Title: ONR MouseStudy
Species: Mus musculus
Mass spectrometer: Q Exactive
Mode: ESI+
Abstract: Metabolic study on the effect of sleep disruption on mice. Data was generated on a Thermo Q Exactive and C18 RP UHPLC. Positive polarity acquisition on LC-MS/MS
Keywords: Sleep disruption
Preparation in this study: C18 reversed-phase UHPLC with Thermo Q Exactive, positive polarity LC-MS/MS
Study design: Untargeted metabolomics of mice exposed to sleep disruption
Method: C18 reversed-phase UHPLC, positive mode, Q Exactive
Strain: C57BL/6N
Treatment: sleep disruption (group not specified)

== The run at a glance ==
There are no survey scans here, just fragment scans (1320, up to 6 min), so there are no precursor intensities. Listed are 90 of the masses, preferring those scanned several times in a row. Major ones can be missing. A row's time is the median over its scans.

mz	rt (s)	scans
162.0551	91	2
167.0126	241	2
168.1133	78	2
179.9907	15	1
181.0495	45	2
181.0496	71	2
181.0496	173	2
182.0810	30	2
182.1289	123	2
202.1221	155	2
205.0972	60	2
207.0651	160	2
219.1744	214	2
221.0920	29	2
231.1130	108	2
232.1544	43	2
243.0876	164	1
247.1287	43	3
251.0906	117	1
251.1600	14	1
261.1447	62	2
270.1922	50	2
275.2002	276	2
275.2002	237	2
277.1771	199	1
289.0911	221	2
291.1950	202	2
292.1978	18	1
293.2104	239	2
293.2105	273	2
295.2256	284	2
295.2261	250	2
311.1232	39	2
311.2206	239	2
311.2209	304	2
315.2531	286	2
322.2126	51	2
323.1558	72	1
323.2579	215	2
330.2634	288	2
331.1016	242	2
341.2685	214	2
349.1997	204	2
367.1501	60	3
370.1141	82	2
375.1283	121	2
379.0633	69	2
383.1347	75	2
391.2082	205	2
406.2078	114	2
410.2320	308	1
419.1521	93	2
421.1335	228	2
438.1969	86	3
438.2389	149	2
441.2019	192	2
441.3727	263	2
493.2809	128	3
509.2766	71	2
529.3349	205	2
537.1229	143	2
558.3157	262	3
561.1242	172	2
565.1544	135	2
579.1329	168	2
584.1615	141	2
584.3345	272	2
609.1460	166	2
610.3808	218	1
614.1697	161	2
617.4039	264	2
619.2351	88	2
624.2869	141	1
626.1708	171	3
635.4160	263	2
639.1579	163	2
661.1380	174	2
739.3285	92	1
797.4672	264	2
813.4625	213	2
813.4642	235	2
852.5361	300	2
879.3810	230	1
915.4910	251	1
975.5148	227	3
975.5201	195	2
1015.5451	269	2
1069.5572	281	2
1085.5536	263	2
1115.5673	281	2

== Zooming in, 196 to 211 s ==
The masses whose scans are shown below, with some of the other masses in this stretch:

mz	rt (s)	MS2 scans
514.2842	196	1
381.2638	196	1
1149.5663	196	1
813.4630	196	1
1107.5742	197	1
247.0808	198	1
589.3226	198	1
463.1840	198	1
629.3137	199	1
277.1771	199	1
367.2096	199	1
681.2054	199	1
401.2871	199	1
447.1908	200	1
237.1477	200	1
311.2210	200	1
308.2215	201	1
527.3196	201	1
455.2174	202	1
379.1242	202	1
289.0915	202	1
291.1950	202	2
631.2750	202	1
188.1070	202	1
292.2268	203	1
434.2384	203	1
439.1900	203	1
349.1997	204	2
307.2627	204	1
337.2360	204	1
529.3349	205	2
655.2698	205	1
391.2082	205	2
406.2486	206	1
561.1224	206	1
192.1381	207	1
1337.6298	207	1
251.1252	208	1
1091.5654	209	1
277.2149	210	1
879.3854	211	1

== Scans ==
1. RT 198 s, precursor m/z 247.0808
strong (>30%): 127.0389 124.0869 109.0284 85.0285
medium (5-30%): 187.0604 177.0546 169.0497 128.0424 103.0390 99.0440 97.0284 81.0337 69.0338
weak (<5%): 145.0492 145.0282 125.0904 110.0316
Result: Composition C10H15O7+; not identified further. Confidence 1.00.
Assigned peaks: 69.0338 C4H5O+ | 81.0337 C5H5O+ | 85.0285 C4H5O2+ | 97.0284 C5H5O2+ | 99.0440 C5H7O2+ | 103.0390 C4H7O3+ | 109.0284 C6H5O2+ | 127.0389 C6H7O3+ | 169.0497 C8H9O4+ (C2H6O3 lost) | 187.0604 C8H11O5+ (C2H4O2 lost)
Possible structures (probability): CC(=O)OC1C2COC(O2)C(OC(C)=O)C1O as [M+H]+ (9%) | cellulose acetate, CC(=O)OCC1OC(O)C(OC(C)=O)C(O)C1O as [M+H-H2O]+ (5%) | CC(=O)OC1C2OCC(O2)C(O)C1OC(C)=O as [M+H]+ (4%) | CC(=O)OCC1OC(O)(COC(C)=O)C(O)C1O as [M+H-H2O]+ (4%) | not listed (78%)

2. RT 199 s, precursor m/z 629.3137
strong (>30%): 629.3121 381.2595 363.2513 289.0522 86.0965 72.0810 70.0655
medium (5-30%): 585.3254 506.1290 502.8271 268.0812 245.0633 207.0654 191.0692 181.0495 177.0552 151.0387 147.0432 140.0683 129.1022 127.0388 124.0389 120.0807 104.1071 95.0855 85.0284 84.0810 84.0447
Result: Losses from the precursor: CO2 to 585.3254. Low-mass fragments fit 120.0807 C8H10N+, 104.1071 C5H14NO+, 95.0855 C7H11+, 86.0965 C5H12N+, 85.0284 C4H5O2+, 84.0810 C5H10N+, 84.0447 C4H6NO+, 72.0810 C4H10N+, 70.0655 C4H8N+. Possible markers: 120.0807 (phenylalanine immonium), 70.0655 (proline immonium). Formula: undetermined. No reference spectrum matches.

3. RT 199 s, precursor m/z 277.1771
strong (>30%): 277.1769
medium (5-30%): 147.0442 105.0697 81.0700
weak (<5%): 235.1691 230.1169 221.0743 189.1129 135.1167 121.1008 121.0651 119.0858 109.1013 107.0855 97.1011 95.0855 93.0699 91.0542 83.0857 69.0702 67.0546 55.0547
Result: Likely formula C15H26O3 ([M+Na]+, ion C15H26NaO3+). Confidence 0.82.
Assigned peaks: 55.0547 C4H7+ | 67.0546 C5H7+ | 69.0702 C5H9+ | 81.0700 C6H9+ | 83.0857 C6H11+ | 91.0542 C7H7+ | 93.0699 C7H9+ | 95.0855 C7H11+ | 97.1011 C7H13+ | 105.0697 C8H9+ | 107.0855 C8H11+ | 109.1013 C8H13+ | 119.0858 C9H11+ | 121.0651 C8H9O+ | 121.1008 C9H13+ | 135.1167 C10H15+ | 235.1691 C15H23O2+ | 277.1769 C15H26NaO3+ (precursor)

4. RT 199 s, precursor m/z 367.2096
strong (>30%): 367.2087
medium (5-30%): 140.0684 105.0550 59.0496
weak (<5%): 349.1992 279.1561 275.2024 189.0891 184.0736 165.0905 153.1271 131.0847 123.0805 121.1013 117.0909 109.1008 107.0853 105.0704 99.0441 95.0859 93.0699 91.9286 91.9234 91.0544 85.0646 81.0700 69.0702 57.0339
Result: Losses from the precursor: H2O to 349.1992. Low-mass fragments fit 131.0847 C10H11+, 121.1013 C9H13+, 109.1008 C8H13+, 107.0853 C8H11+, 105.0704 C8H9+, 105.0550 C4H9O3+, 95.0859 C7H11+, 93.0699 C7H9+, 91.0544 C7H7+, 81.0700 C6H9+, 69.0702 C5H9+, 59.0496 C3H7O+, 57.0339 C3H5O+. Formula: undetermined. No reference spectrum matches.

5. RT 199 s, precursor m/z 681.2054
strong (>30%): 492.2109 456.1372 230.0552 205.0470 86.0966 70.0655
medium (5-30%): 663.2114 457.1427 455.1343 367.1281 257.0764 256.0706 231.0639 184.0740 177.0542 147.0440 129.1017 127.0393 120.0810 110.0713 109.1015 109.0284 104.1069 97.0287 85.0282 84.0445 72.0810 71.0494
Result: Low-mass fragments fit 127.0393 C6H7O3+, 120.0810 C8H10N+, 109.1015 C8H13+, 104.1069 C5H14NO+, 97.0287 C5H5O2+, 86.0966 C5H12N+, 85.0282 C4H5O2+, 84.0445 C4H6NO+, 72.0810 C4H10N+, 71.0494 C4H7O+, 70.0655 C4H8N+. Possible markers: 120.0810 (phenylalanine immonium), 70.0655 (proline immonium). Formula: undetermined. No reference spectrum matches.

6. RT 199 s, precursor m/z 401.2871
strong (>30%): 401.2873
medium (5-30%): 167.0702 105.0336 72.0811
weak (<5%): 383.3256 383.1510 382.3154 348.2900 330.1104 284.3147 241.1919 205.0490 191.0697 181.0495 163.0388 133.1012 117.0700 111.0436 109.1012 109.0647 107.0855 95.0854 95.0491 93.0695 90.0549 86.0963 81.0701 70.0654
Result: Low-mass fragments fit 133.1012 C10H13+, 109.1012 C8H13+, 107.0855 C8H11+, 95.0854 C7H11+, 93.0695 C7H9+, 90.0549 C3H8NO2+, 86.0963 C5H12N+, 81.0701 C6H9+, 72.0811 C4H10N+, 70.0654 C4H8N+. Formula: undetermined. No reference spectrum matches.

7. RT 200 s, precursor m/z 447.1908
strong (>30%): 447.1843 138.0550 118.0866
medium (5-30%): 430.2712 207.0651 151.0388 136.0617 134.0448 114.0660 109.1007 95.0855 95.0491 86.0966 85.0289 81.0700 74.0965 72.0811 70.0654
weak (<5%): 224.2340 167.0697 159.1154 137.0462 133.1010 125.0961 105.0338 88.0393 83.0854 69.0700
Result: Low-mass fragments fit 133.1010 C10H13+, 118.0866 C5H12NO2+, 109.1007 C8H13+, 95.0855 C7H11+, 88.0393 C3H6NO2+, 86.0966 C5H12N+, 85.0289 C4H5O2+, 83.0854 C6H11+, 81.0700 C6H9+, 74.0965 C4H12N+, 72.0811 C4H10N+, 70.0654 C4H8N+, 69.0700 C5H9+. Formula: undetermined. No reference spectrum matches.

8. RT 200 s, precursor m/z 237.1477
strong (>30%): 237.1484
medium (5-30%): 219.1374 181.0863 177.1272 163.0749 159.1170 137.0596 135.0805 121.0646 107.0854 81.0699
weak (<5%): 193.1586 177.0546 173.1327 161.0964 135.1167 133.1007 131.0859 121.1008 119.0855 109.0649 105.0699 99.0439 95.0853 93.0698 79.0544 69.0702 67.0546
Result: Likely formula C14H20O3 ([M+H]+, ion C14H21O3+). Confidence 0.87.
Assigned peaks: 67.0546 C5H7+ | 69.0702 C5H9+ | 79.0544 C6H7+ | 81.0699 C6H9+ | 93.0698 C7H9+ | 95.0853 C7H11+ | 99.0439 C5H7O2+ | 105.0699 C8H9+ | 107.0854 C8H11+ | 109.0649 C7H9O+ | 119.0855 C9H11+ | 121.0646 C8H9O+ | 121.1008 C9H13+ | 131.0859 C10H11+ | 133.1007 C10H13+ | 135.0805 C9H11O+ | 135.1167 C10H15+ | 137.0596 C8H9O2+ | 159.1170 C12H15+ (C2H6O3 lost) | 161.0964 C11H13O+ (C3H8O2 lost) | 163.0749 C10H11O2+ (C4H10O lost) | 173.1327 C13H17+ (CH2O2 + H2O lost) | 177.1272 C12H17O+ (C2H4O2 lost) | 181.0863 C10H13O3+ (C4H8 lost) | 193.1586 C13H21O+ (CO2 lost) | 219.1374 C14H19O2+ (H2O lost) | 237.1484 C14H21O3+ (precursor)

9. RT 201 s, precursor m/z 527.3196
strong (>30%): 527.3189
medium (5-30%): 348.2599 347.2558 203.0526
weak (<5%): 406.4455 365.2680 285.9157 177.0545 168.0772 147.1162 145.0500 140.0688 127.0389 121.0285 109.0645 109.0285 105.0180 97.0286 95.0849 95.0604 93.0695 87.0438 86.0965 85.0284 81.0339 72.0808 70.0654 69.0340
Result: Likely formula C26H48O9 ([M+Na]+, ion C26H48NaO9+). This scan alone may not settle the call. Confidence 0.72.
Assigned peaks: 69.0340 C4H5O+ | 85.0284 C4H5O2+ | 93.0695 C7H9+ | 97.0286 C5H5O2+ | 105.0180 C3H5O4+ | 109.0285 C6H5O2+ | 127.0389 C6H7O3+ | 145.0500 C6H9O4+ | 168.0772 C9H12O3+• | 177.0545 C10H9O3+ | 203.0526 C6H12NaO6+ | 347.2558 C20H36NaO3+ | 527.3189 C26H48NaO9+ (precursor)

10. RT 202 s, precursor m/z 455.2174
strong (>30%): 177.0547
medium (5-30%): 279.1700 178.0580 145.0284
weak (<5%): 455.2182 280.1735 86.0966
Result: Level 3: related to the [M+H]+ ion of Diferuloyl putrescine, COc1cc(C=CC(=O)NCCCCNC(=O)C=Cc2ccc(O)c(OC)c2)ccc1O, with +CH2 (+14.0157 Da). That gives C25H30N2O6 ([M+H]+). Reads as one more CH2 (methylated form or homolog). The link is tentative.
Assigned peaks: 145.0284 C9H5O2+ | 177.0547 C10H9O3+ | 279.1700 C15H23N2O3+ | 455.2182 C25H31N2O6+ (precursor)

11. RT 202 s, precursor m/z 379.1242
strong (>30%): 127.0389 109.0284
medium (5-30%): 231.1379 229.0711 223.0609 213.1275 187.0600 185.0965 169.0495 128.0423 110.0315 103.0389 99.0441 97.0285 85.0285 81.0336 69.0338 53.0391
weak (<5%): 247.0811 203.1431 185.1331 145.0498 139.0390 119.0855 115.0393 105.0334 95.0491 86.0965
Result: Likely formula C15H22O11 ([M+H]+, ion C15H23O11+). Confidence 0.84.
Assigned peaks: 53.0391 C4H5+ | 69.0338 C4H5O+ | 81.0336 C5H5O+ | 85.0285 C4H5O2+ | 97.0285 C5H5O2+ | 99.0441 C5H7O2+ | 103.0389 C4H7O3+ | 109.0284 C6H5O2+ | 115.0393 C5H7O3+ | 119.0855 C9H11+ | 127.0389 C6H7O3+ | 145.0498 C6H9O4+ | 169.0495 C8H9O4+ | 185.0965 C13H13O+ | 187.0600 C8H11O5+ | 229.0711 C10H13O6+ | 247.0811 C10H15O7+

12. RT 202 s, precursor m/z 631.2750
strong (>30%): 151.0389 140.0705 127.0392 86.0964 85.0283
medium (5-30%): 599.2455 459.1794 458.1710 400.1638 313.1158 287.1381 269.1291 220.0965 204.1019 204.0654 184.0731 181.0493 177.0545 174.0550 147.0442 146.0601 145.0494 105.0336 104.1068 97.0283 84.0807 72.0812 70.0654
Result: Likely formula C34H38N4O8 ([M+H]+, ion C34H39N4O8+). Confidence 0.88. Class: Tetrapyrroles and derivatives. This scan alone may not settle the call.
Assigned peaks: 70.0654 C4H8N+ | 72.0812 C4H10N+ | 84.0807 C5H10N+ | 85.0283 C4H5O2+ | 86.0964 C5H12N+ | 97.0283 C5H5O2+ | 104.1068 C5H14NO+ | 105.0336 C7H5O+ | 127.0392 C6H7O3+ | 140.0705 C7H10NO2+ | 145.0494 C6H9O4+ | 146.0601 C9H8NO+ | 147.0442 C9H7O2+ | 151.0389 C8H7O3+ | 174.0550 C10H8NO2+ | 177.0545 C10H9O3+ | 181.0493 C9H9O4+ | 204.0654 C11H10NO3+ | 204.1019 C12H14NO2+ | 220.0965 C12H14NO3+ | 269.1291 C16H17N2O2+ | 287.1381 C16H19N2O3+ | 400.1638 C24H22N3O3+ | 458.1710 C26H24N3O5+ | 459.1794 C28H27O6+
Possible structures for C34H38N4O8 [M+H]+ (probability): C=CC1=C(C)C(=Cc2[nH]c(C3c4[nH]c(CC5NC(=O)C(C)=C5CCO)c(C)c4C(=O)C3C(=O)OC)c(CCC(=O)O)c2C)NC1=O (44%) | C=CC1=C(C)C(c2[nH]c(C3c4[nH]c(Cc5[nH]c(C=O)c(C)c5CCO)c(C)c4C(=O)C3C(=O)OC)c(CCC(=O)O)c2C)NC1=O (3%) | not listed (53%)

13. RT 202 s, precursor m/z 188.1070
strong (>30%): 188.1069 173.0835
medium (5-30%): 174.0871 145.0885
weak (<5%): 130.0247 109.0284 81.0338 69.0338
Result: Composition C12H14NO+; not identified further. Confidence 0.99.
Assigned peaks: 81.0338 C5H5O+ | 145.0885 C10H11N+• | 173.0835 C11H11NO+• | 188.1069 C12H14NO+ (precursor)

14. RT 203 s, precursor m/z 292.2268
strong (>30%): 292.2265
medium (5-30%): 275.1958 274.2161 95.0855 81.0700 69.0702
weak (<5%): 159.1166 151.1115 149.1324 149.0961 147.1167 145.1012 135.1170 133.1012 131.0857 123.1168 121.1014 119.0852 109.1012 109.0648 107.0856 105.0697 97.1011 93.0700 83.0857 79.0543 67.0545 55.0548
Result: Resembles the [M+H-2H2O]+ spectrum of FA 18:2;O3 (m/z 293.2111); the precursor differs by +HN -O. Ion formula C18H30NO2+. Most simply O replaced by NH (such as acid to amide), position undetermined. The scaffold is a hypothesis.
Assigned peaks: 55.0548 C4H7+ | 67.0545 C5H7+ | 69.0702 C5H9+ | 79.0543 C6H7+ | 81.0700 C6H9+ | 83.0857 C6H11+ | 93.0700 C7H9+ | 95.0855 C7H11+ | 97.1011 C7H13+ | 105.0697 C8H9+ | 107.0856 C8H11+ | 109.0648 C7H9O+ | 109.1012 C8H13+ | 119.0852 C9H11+ | 121.1014 C9H13+ | 123.1168 C9H15+ | 131.0857 C10H11+ | 133.1012 C10H13+ | 135.1170 C10H15+ | 145.1012 C11H13+ | 147.1167 C11H15+ | 149.0961 C10H13O+ | 149.1324 C11H17+ | 151.1115 C10H15O+ | 159.1166 C12H15+ | 274.2161 C18H28NO+ (H2O lost) | 292.2265 C18H30NO2+ (precursor)

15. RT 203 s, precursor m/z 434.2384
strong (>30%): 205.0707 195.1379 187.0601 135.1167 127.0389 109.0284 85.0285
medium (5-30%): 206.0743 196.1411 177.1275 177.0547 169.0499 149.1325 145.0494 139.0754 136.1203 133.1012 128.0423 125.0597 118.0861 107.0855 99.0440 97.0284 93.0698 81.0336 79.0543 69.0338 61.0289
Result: Likely formula C20H32O9 ([M+NH4]+, ion C20H36NO9+). Confidence 1.00.
Assigned peaks: 61.0289 C2H5O2+ | 69.0338 C4H5O+ | 79.0543 C6H7+ | 81.0336 C5H5O+ | 85.0285 C4H5O2+ | 93.0698 C7H9+ | 97.0284 C5H5O2+ | 99.0440 C5H7O2+ | 107.0855 C8H11+ | 109.0284 C6H5O2+ | 125.0597 C7H9O2+ | 127.0389 C6H7O3+ | 133.1012 C10H13+ | 135.1167 C10H15+ | 139.0754 C8H11O2+ | 145.0494 C6H9O4+ | 149.1325 C11H17+ | 169.0499 C8H9O4+ | 177.0547 C10H9O3+ | 177.1275 C12H17O+ | 187.0601 C8H11O5+ | 195.1379 C12H19O2+ | 205.0707 C8H13O6+

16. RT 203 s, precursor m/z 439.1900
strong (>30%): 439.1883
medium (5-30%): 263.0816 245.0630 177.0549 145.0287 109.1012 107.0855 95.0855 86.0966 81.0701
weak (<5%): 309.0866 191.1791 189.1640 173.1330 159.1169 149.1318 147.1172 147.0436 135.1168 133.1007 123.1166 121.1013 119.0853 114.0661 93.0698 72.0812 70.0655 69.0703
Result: Low-mass fragments fit 173.1330 C13H17+, 159.1169 C12H15+, 149.1318 C11H17+, 147.1172 C11H15+, 135.1168 C10H15+, 133.1007 C10H13+, 123.1166 C9H15+, 121.1013 C9H13+, 119.0853 C9H11+, 109.1012 C8H13+, 107.0855 C8H11+, 95.0855 C7H11+, 93.0698 C7H9+, 86.0966 C5H12N+, 81.0701 C6H9+, 72.0812 C4H10N+, 70.0655 C4H8N+, 69.0703 C5H9+. Possible markers: 86.0966 (leucine or isoleucine immonium). Tentative formulas, best first: C21H31N2O6S+ 0.10. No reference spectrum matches.

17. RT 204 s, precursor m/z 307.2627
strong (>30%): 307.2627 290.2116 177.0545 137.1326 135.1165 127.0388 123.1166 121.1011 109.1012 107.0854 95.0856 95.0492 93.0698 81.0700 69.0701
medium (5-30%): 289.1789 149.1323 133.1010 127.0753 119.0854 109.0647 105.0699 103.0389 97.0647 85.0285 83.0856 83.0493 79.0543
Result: Composition C20H35O2+; not identified further. Confidence 1.00.
Assigned peaks: 69.0701 C5H9+ | 79.0543 C6H7+ | 81.0700 C6H9+ | 83.0493 C5H7O+ | 83.0856 C6H11+ | 85.0285 C4H5O2+ | 93.0698 C7H9+ | 95.0492 C6H7O+ | 95.0856 C7H11+ | 97.0647 C6H9O+ | 105.0699 C8H9+ | 107.0854 C8H11+ | 109.0647 C7H9O+ | 109.1012 C8H13+ | 119.0854 C9H11+ | 121.1011 C9H13+ | 123.1166 C9H15+ | 127.0753 C7H11O2+ | 133.1010 C10H13+ | 135.1165 C10H15+ | 137.1326 C10H17+ | 149.1323 C11H17+ | 307.2627 C20H35O2+ (precursor)
Possible structures for C20H34O2 [M+H]+ (probability): C=CC(C)(CCC=C(C)C)OC(O)C=C(C)CCC=C(C)C (6%) | CC(C)=CCCC(C)=CCOC(O)C=C(C)CCC=C(C)C (6%) | Plaunotol, CC(C)=CCCC(C)=CCCC(=CCCC(C)=CCO)CO (3%) | CC(C)=CCCC(C)=CCOOCC=C(C)CCC=C(C)C (3%) | not listed (82%)

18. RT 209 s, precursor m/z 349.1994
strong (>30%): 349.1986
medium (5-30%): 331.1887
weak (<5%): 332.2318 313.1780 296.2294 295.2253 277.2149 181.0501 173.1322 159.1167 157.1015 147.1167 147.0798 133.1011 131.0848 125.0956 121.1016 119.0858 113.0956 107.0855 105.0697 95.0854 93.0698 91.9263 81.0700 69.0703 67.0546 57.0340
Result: Tentative composition C20H29O5+. Confidence 0.76.
Assigned peaks: 57.0340 C3H5O+ | 67.0546 C5H7+ | 69.0703 C5H9+ | 81.0700 C6H9+ | 93.0698 C7H9+ | 95.0854 C7H11+ | 105.0697 C8H9+ | 107.0855 C8H11+ | 113.0956 C7H13O+ | 119.0858 C9H11+ | 121.1016 C9H13+ | 125.0956 C8H13O+ | 131.0848 C10H11+ | 133.1011 C10H13+ | 147.0798 C10H11O+ | 147.1167 C11H15+ | 157.1015 C12H13+ | 159.1167 C12H15+ | 173.1322 C13H17+ | 181.0501 C9H9O4+ | 277.2149 C18H29O2+ (C2O3 lost) | 313.1780 C20H25O3+ (2 H2O lost) | 331.1887 C20H27O4+ (H2O lost) | 349.1986 C20H29O5+ (precursor)

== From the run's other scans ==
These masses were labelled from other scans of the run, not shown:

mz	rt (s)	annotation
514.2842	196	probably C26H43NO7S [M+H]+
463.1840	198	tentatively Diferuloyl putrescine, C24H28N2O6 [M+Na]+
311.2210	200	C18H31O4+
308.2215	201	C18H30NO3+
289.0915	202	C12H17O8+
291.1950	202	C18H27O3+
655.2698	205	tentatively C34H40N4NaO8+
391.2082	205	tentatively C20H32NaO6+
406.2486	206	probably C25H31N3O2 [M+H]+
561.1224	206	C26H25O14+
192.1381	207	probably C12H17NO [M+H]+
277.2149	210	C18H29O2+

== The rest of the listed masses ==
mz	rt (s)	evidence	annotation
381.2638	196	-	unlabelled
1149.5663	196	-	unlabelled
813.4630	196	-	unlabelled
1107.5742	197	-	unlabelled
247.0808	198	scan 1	C10H15O7+
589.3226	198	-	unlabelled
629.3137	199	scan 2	unlabelled
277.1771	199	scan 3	probably C15H26O3 [M+Na]+
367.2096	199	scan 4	unlabelled
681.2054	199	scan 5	unlabelled
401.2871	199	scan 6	unlabelled
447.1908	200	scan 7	unlabelled
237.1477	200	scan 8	probably C14H20O3 [M+H]+
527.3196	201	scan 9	probably C26H48O9 [M+Na]+
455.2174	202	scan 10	probably C25H30N2O6 [M+H]+
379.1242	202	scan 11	probably C15H22O11 [M+H]+
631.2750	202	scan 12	probably C34H38N4O8 [M+H]+
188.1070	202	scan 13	C12H14NO+
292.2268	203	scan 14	C18H30NO2+
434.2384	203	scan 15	probably C20H32O9 [M+NH4]+
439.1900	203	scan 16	unlabelled
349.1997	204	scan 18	tentatively C20H29O5+
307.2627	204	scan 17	C20H35O2+
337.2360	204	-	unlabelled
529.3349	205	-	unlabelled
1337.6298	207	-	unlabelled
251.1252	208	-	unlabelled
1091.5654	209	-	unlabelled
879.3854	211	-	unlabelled